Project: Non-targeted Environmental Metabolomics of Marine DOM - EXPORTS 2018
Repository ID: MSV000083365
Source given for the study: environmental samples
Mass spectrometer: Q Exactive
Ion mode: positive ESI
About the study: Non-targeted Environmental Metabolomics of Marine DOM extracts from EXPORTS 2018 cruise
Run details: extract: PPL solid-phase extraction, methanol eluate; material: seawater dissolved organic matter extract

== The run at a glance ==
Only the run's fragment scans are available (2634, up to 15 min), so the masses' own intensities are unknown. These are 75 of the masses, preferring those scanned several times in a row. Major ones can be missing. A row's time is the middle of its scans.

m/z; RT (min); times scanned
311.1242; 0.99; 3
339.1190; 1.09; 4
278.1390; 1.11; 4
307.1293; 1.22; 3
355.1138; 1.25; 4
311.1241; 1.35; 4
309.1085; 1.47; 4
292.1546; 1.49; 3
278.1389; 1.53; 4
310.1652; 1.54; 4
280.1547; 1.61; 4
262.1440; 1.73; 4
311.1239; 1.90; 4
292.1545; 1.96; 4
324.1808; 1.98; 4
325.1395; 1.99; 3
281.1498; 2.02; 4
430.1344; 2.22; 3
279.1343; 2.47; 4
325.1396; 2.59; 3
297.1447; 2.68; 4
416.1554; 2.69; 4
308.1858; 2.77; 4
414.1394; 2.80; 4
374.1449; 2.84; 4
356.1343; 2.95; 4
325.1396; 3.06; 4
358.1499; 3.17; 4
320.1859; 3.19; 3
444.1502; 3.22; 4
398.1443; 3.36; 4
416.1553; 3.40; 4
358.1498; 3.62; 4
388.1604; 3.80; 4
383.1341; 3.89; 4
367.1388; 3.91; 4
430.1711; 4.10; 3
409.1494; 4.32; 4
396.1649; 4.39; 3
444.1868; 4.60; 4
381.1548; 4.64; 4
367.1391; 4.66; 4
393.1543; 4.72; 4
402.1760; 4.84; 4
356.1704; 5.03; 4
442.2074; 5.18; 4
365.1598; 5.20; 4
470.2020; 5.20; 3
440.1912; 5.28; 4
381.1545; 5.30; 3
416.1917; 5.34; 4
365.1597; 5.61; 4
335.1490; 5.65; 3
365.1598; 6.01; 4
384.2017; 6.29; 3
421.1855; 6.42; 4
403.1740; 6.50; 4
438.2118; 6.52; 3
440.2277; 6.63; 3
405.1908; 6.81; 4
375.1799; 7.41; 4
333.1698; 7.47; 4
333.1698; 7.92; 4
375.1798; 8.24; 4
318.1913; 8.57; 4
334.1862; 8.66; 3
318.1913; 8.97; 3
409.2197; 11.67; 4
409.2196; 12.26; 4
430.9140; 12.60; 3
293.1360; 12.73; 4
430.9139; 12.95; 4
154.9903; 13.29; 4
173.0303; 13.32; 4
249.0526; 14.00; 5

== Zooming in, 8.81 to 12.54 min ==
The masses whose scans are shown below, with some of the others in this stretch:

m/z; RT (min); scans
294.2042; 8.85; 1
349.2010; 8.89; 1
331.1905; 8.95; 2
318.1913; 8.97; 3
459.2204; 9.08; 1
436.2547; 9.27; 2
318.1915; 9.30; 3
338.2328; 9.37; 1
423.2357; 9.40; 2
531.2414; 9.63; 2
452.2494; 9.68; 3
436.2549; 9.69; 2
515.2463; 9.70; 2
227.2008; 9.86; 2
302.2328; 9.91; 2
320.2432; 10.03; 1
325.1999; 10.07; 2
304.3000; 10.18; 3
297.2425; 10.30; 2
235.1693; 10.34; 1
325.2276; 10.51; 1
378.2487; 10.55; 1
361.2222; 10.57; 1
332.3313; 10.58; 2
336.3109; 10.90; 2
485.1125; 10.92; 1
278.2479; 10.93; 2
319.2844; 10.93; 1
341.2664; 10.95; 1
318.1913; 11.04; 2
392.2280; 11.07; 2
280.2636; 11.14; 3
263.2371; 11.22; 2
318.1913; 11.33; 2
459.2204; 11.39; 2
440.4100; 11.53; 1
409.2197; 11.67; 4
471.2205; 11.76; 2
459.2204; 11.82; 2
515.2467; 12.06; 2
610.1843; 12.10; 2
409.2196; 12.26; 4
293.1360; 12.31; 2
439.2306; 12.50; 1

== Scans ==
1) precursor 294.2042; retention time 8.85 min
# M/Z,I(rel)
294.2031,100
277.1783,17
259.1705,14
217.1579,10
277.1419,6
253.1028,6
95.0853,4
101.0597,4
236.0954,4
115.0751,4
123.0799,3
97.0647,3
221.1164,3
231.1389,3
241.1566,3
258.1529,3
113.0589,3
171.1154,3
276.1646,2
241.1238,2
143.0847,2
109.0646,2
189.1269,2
Likely formula C15H29NO3 ([M+Na]+, ion C15H29NNaO3+). This ion alone may not settle the call.
Assigned peaks:
  m/z 95.0853 C7H11+ (C8H18NNaO3 lost)
  m/z 97.0647 C6H9O+ (C9H20NNaO2 lost)
  m/z 101.0597 C5H9O2+ (C10H20NNaO lost)
  m/z 109.0646 C7H9O+
  m/z 113.0589 C6H9O2+ (C9H20NNaO lost)
  m/z 115.0751 C6H11O2+ (C9H18NNaO lost)
  m/z 143.0847 C11H11+
  m/z 189.1269 C13H17O+
  m/z 217.1579 C15H21O+
  m/z 277.1783 C15H26NaO3+ (NH3 lost)
  m/z 294.2031 C15H29NNaO3+ precursor

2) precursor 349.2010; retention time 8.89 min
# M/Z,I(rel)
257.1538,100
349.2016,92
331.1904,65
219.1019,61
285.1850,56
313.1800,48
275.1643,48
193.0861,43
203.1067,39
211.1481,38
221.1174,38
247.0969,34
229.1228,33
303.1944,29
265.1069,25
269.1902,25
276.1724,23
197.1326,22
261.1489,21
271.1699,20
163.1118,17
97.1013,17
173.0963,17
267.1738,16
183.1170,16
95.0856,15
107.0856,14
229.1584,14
Composition C20H29O5+; not identified further.
Assigned peaks:
  m/z 95.0856 C7H11+
  m/z 97.1013 C7H13+
  m/z 107.0856 C8H11+
  m/z 163.1118 C11H15O+ (C9H14O4 lost)
  m/z 173.0963 C12H13O+ (C8H16O4 lost)
  m/z 183.1170 C14H15+ (C6H14O5 lost)
  m/z 193.0861 C11H13O3+ (C9H16O2 lost)
  m/z 197.1326 C15H17+ (C5H12O5 lost)
  m/z 203.1067 C13H15O2+ (C7H14O3 lost)
  m/z 211.1481 C16H19+ (C4H10O5 lost)
  m/z 219.1019 C13H15O3+ (C7H14O2 lost)
  m/z 221.1174 C13H17O3+ (C7H12O2 lost)
  m/z 229.1228 C15H17O2+ (C5H12O3 lost)
  m/z 229.1584 C16H21O+ (C4H8O4 lost)
  m/z 247.0969 C14H15O4+ (C6H14O lost)
  m/z 257.1538 C17H21O2+ (C3H8O3 lost)
  m/z 261.1489 C16H21O3+ (C4H8O2 lost)
  m/z 265.1069 C14H17O5+ (C6H12 lost)
  m/z 267.1738 C19H23O+
  m/z 269.1902 C19H25O+ (CH4O4 lost)
  m/z 271.1699 C18H23O2+ (C2H6O3 lost)
  m/z 275.1643 C17H23O3+ (C3H6O2 lost)
  m/z 276.1724 C17H24O3+•
  m/z 285.1850 C19H25O2+ (CH2O2 + H2O lost)
  m/z 313.1800 C20H25O3+ (2 H2O lost)
  m/z 331.1904 C20H27O4+ (H2O lost)
  m/z 349.2016 C20H29O5+ precursor

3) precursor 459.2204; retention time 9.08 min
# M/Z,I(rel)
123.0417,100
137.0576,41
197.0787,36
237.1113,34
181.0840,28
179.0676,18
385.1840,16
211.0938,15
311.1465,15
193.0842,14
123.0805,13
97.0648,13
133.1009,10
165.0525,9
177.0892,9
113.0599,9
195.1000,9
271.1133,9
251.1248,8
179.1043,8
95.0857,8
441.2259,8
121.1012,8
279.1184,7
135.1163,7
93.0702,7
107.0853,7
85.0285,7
Likely magnesium adduct ion: MgC16H38N3O8Cl+.

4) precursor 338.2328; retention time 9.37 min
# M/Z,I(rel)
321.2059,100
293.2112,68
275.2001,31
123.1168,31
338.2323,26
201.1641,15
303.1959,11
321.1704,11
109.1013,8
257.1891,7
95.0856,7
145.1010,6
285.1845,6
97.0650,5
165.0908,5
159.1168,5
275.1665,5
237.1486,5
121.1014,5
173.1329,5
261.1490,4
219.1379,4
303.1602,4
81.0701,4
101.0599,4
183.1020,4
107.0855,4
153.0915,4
Likely formula C19H28O4 ([M+NH4]+, ion C19H32NO4+).
Assigned peaks:
  m/z 81.0701 C6H9+
  m/z 95.0856 C7H11+
  m/z 97.0650 C6H9O+
  m/z 109.1013 C8H13+
  m/z 121.1014 C9H13+
  m/z 123.1168 C9H15+
  m/z 145.1010 C11H13+ (C8H19NO4 lost)
  m/z 159.1168 C12H15+ (C7H17NO4 lost)
  m/z 165.0908 C10H13O2+ (C9H19NO2 lost)
  m/z 173.1329 C13H17+ (C6H15NO4 lost)
  m/z 201.1641 C15H21+ (C4H11NO4 lost)
  m/z 219.1379 C14H19O2+ (C5H13NO2 lost)
  m/z 237.1486 C14H21O3+ (C5H11NO lost)
  m/z 261.1490 C16H21O3+
  m/z 275.2001 C18H27O2+ (CH5NO2 lost)
  m/z 285.1845 C19H25O2+ (2 H2O + NH3 lost)
  m/z 293.2112 C18H29O3+ (CH3NO lost)
  m/z 303.1959 C19H27O3+ (H2O + NH3 lost)
  m/z 321.2059 C19H29O4+ (NH3 lost)
  m/z 338.2323 C19H32NO4+ precursor

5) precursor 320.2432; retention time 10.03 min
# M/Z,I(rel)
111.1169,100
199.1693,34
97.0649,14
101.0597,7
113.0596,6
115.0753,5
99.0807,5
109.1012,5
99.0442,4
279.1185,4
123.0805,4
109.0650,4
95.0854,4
Tentative composition C16H34NO5+.
Assigned peaks:
  m/z 97.0649 C6H9O+
  m/z 99.0442 C5H7O2+
  m/z 99.0807 C6H11O+
  m/z 101.0597 C5H9O2+
  m/z 109.1012 C8H13+
  m/z 111.1169 C8H15+
  m/z 113.0596 C6H9O2+
  m/z 115.0753 C6H11O2+
  m/z 199.1693 C12H23O2+ (C4H11NO3 lost)

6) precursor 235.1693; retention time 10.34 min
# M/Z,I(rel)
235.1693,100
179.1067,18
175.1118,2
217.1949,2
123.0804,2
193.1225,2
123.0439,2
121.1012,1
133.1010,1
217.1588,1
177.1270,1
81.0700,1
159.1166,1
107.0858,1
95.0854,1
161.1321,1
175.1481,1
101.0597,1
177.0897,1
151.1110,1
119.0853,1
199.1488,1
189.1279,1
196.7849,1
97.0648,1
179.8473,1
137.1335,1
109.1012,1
Composition C15H23O2+; not identified further.
Assigned peaks:
  m/z 81.0700 C6H9+ (C9H14O2 lost)
  m/z 95.0854 C7H11+ (C8H12O2 lost)
  m/z 97.0648 C6H9O+ (C9H14O lost)
  m/z 101.0597 C5H9O2+ (C10H14 lost)
  m/z 107.0858 C8H11+ (C7H12O2 lost)
  m/z 119.0853 C9H11+ (C6H12O2 lost)
  m/z 121.1012 C9H13+ (C6H10O2 lost)
  m/z 123.0439 C7H7O2+ (C8H16 lost)
  m/z 133.1010 C10H13+ (C5H10O2 lost)
  m/z 151.1110 C10H15O+ (C5H8O lost)
  m/z 159.1166 C12H15+ (C3H8O2 lost)
  m/z 161.1321 C12H17+ (C3H6O2 lost)
  m/z 175.1118 C12H15O+ (C3H8O lost)
  m/z 175.1481 C13H19+ (C2H4O2 lost)
  m/z 177.1270 C12H17O+ (C3H6O lost)
  m/z 179.1067 C11H15O2+ (C4H8 lost)
  m/z 189.1279 C13H17O+ (C2H6O lost)
  m/z 193.1225 C12H17O2+ (C3H6 lost)
  m/z 199.1488 C15H19+ (2 H2O lost)
  m/z 217.1588 C15H21O+ (H2O lost)
  m/z 235.1693 C15H23O2+ precursor

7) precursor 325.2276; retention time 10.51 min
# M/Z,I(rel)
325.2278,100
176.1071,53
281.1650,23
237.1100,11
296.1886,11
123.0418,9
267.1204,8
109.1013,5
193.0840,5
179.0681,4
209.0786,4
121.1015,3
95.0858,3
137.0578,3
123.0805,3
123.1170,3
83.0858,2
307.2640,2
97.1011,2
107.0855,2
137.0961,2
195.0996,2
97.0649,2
Composition C21H29N2O+; not identified further.
Assigned peaks:
  m/z 83.0858 C6H11+
  m/z 95.0858 C7H11+
  m/z 109.1013 C8H13+
  m/z 121.1015 C9H13+
  m/z 123.1170 C9H15+
  m/z 176.1071 C11H14NO+ (C10H15N lost)
  m/z 281.1650 C18H21N2O+ (C3H8 lost)
  m/z 296.1886 C19H24N2O+•
  m/z 325.2278 C21H29N2O+ precursor

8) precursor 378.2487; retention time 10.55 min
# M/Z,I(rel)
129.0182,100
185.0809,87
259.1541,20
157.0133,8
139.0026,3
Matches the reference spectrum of Tributyl citrate. Formula C18H32O7, ion [M+NH4]+, structure CCCCOC(=O)CC(O)(CC(=O)OCCCC)C(=O)OCCCC.
Assigned peaks:
  m/z 129.0182 C5H5O4+
  m/z 157.0133 C6H5O5+
  m/z 185.0809 C9H13O4+
  m/z 259.1541 C13H23O5+ (C5H13NO2 lost)

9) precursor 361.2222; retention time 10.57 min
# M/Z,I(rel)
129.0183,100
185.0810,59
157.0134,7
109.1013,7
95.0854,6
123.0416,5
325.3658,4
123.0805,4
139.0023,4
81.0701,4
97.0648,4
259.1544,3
Appears at about the same time as scan 8, and together they fit one molecule, C18H32O7, as [M+NH4]+ there and [M+H]+ here. [M+H]+ of C18H32O7: Tributyl citrate, CCCCOC(=O)CC(O)(CC(=O)OCCCC)C(=O)OCCCC, or an isomer much like it. Likely class: Carboxylic acids and derivatives.
Assigned peaks:
  m/z 95.0854 C7H11+
  m/z 109.1013 C8H13+
  m/z 129.0183 C5H5O4+
  m/z 157.0134 C6H5O5+
  m/z 185.0810 C9H13O4+ (C9H20O3 lost)
Candidates for C18H32O7 [M+H]+, with the chance of each:
  Tributyl citrate, CCCCOC(=O)CC(O)(CC(=O)OCCCC)C(=O)OCCCC (0.28)
  tris(2-methylpropyl) 2-hydroxypropane-1,2,3-tricarboxylate, CC(C)COC(=O)CC(O)(CC(=O)OCC(C)C)C(=O)OCC(C)C (0.04)
  not listed (0.68)

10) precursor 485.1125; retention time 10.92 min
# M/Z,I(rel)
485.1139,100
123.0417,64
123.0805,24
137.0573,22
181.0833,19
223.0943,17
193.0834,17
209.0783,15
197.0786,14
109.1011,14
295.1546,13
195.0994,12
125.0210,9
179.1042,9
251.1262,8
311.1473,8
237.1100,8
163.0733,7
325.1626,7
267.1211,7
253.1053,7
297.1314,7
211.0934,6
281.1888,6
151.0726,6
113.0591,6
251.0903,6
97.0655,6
Composition C23H21F3N2NaO3S+; not identified further. This ion alone may not settle the call.
Assigned peaks:
  m/z 97.0655 C6H9O+
  m/z 109.1011 C8H13+
  m/z 113.0591 C6H9O2+
  m/z 197.0786 C8H12F3O2+
  m/z 223.0943 C10H14F3O2+
  m/z 251.0903 C14H16FOS+
  m/z 297.1314 C19H21OS+ (C4F3N2NaO2 lost)
  m/z 311.1473 C20H19F2N+•
  m/z 485.1139 C23H21F3N2NaO3S+ precursor

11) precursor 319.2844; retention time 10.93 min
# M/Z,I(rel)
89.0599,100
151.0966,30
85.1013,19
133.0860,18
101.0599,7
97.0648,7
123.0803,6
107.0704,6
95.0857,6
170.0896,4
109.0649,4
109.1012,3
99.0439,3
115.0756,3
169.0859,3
[M+H]+ of C18H38O4; probably Triethylene Glycol Monododecyl Ether, CCCCCCCCCCCCOCCOCCOCCO or a near isomer. Likely class: Organooxygen compounds.
Assigned peaks:
  m/z 85.1013 C6H13+
  m/z 95.0857 C7H11+
  m/z 97.0648 C6H9O+
  m/z 101.0599 C5H9O2+
  m/z 107.0704 C4H11O3+
  m/z 109.0649 C7H9O+
  m/z 151.0966 C6H15O4+ (C12H24 lost)

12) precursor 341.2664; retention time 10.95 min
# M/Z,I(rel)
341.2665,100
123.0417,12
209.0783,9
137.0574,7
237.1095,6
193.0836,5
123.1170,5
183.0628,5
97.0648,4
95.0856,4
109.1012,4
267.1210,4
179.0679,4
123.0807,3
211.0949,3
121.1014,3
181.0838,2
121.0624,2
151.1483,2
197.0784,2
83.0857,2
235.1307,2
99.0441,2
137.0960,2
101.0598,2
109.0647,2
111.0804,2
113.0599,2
Elutes with scan 11, and the two masses fit one molecule, C18H38O4, as [M+H]+ there and [M+Na]+ here. The ion is then C18H38NaO4+.
Assigned peaks:
  m/z 83.0857 C6H11+
  m/z 95.0856 C7H11+
  m/z 97.0648 C6H9O+
  m/z 99.0441 C5H7O2+
  m/z 101.0598 C5H9O2+
  m/z 109.0647 C7H9O+
  m/z 109.1012 C8H13+
  m/z 111.0804 C7H11O+
  m/z 113.0599 C6H9O2+
  m/z 121.1014 C9H13+
  m/z 123.1170 C9H15+
  m/z 137.0960 C9H13O+
  m/z 151.1483 C11H19+
  m/z 341.2665 C18H38NaO4+ precursor

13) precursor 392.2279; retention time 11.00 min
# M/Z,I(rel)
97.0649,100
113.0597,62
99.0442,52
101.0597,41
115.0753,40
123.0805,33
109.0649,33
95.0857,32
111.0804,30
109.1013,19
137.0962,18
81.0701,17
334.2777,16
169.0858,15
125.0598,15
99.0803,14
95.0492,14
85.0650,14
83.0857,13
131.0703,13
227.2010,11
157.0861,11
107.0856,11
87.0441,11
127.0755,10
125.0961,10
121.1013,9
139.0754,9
Likely formula C18H30O8 ([M+NH4]+, ion C18H34NO8+).
Assigned peaks:
  m/z 81.0701 C6H9+
  m/z 83.0857 C6H11+
  m/z 85.0650 C5H9O+
  m/z 87.0441 C4H7O2+
  m/z 95.0492 C6H7O+
  m/z 95.0857 C7H11+
  m/z 97.0649 C6H9O+
  m/z 99.0442 C5H7O2+
  m/z 99.0803 C6H11O+
  m/z 101.0597 C5H9O2+
  m/z 107.0856 C8H11+
  m/z 109.0649 C7H9O+
  m/z 109.1013 C8H13+
  m/z 111.0804 C7H11O+
  m/z 113.0597 C6H9O2+
  m/z 115.0753 C6H11O2+
  m/z 121.1013 C9H13+
  m/z 125.0598 C7H9O2+
  m/z 125.0961 C8H13O+
  m/z 127.0755 C7H11O2+
  m/z 131.0703 C6H11O3+
  m/z 137.0962 C9H13O+
  m/z 139.0754 C8H11O2+
  m/z 157.0861 C8H13O3+
  m/z 169.0858 C9H13O3+
  m/z 227.2010 C14H27O2+ (C4H7NO6 lost)
Candidates for C18H30O8 [M+NH4]+, with the chance of each:
  CC(OCC1CO1)C(OCC1CO1)C(OCC1CO1)C(C)OCC1CO1 (0.07)
  C(OCC(COCC1CO1)C(COCC1CO1)COCC1CO1)C1CO1 (0.04)
  not listed (0.89)

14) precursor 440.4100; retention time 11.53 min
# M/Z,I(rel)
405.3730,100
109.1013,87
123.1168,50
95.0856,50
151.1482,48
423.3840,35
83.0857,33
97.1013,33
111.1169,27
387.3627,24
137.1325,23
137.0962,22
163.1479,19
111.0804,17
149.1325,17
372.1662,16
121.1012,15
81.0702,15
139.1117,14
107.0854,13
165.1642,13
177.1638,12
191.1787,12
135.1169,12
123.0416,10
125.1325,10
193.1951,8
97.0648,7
Composition C27H54NO3+; not identified further.
Assigned peaks:
  m/z 81.0702 C6H9+
  m/z 83.0857 C6H11+
  m/z 95.0856 C7H11+
  m/z 97.0648 C6H9O+
  m/z 97.1013 C7H13+
  m/z 107.0854 C8H11+
  m/z 109.1013 C8H13+
  m/z 111.0804 C7H11O+
  m/z 111.1169 C8H15+
  m/z 121.1012 C9H13+
  m/z 123.1168 C9H15+
  m/z 125.1325 C9H17+
  m/z 135.1169 C10H15+
  m/z 137.0962 C9H13O+
  m/z 137.1325 C10H17+
  m/z 139.1117 C9H15O+
  m/z 149.1325 C11H17+
  m/z 151.1482 C11H19+
  m/z 163.1479 C12H19+
  m/z 165.1642 C12H21+
  m/z 177.1638 C13H21+
  m/z 191.1787 C14H23+
  m/z 193.1951 C14H25+
  m/z 387.3627 C27H47O+ (2 H2O + NH3 lost)
  m/z 405.3730 C27H49O2+ (H2O + NH3 lost)
  m/z 423.3840 C27H51O3+ (NH3 lost)

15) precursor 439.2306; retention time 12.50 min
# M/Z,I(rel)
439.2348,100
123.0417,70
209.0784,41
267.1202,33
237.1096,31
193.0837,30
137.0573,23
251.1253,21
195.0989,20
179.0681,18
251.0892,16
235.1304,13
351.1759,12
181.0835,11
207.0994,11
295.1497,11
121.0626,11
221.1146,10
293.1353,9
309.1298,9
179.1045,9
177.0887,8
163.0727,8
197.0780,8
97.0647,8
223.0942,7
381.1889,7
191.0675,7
Fragments with one fitting formula: 97.0647 C6H9O+. Tentative formulas, best first: C21H36NaO8+ 0.29. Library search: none.

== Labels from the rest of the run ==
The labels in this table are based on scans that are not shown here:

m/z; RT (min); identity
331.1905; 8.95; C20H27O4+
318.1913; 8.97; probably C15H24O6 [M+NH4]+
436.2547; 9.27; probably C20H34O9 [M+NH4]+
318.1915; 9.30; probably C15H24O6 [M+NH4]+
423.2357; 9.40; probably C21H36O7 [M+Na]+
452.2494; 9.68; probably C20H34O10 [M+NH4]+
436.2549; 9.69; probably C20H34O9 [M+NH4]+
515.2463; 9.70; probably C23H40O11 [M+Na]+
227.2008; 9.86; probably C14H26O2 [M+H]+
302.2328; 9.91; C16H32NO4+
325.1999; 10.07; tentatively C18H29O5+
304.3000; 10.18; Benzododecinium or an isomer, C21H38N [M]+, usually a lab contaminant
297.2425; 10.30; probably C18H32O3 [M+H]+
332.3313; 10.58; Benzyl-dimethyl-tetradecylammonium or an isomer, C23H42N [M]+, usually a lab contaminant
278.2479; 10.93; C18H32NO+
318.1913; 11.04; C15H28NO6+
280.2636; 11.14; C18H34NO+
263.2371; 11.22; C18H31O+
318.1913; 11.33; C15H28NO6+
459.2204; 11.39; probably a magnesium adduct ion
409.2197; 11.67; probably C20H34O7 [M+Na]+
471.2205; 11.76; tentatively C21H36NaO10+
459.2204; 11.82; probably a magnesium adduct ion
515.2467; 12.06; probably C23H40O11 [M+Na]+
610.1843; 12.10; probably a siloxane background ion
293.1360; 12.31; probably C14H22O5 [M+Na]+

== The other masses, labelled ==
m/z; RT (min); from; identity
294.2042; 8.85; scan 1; probably C15H29NO3 [M+Na]+
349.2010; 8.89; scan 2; C20H29O5+
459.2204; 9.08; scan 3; probably a magnesium adduct ion
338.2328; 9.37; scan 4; probably C19H28O4 [M+NH4]+
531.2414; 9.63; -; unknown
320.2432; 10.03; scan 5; tentatively C16H34NO5+
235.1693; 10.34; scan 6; C15H23O2+
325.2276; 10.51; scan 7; C21H29N2O+
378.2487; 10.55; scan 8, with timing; probably [M+NH4]+ of the molecule that gives 361.2222 (Tributyl citrate or an isomer), usually a lab contaminant
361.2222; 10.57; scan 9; Tributyl citrate or an isomer, C18H32O7 [M+H]+, usually a lab contaminant
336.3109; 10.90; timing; probably [M+NH4]+ of the molecule that gives 319.2844 (likely Triethylene Glycol Monododecyl Ether or an isomer), usually a lab contaminant
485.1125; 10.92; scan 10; probably C23H21F3N2NaO3S+
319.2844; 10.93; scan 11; likely Triethylene Glycol Monododecyl Ether or an isomer, C18H38O4 [M+H]+, usually a lab contaminant
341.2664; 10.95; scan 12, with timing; probably [M+Na]+ of the molecule that gives 319.2844 (likely Triethylene Glycol Monododecyl Ether or an isomer), usually a lab contaminant
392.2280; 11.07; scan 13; probably C18H30O8 [M+NH4]+
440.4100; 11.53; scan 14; C27H54NO3+
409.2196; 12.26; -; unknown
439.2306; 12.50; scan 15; unknown

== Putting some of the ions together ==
- At 10.57 min, 2 masses probably come from one molecule, Tributyl citrate or an isomer (C18H32O7), usually a lab contaminant: 361.2222 [M+H]+ and 378.2487 [M+NH4]+.
- At 10.93 min, 3 masses probably come from one molecule, likely Triethylene Glycol Monododecyl Ether or an isomer (C18H38O4), usually a lab contaminant: 319.2844 [M+H]+, 341.2664 [M+Na]+ and 336.3109 [M+NH4]+.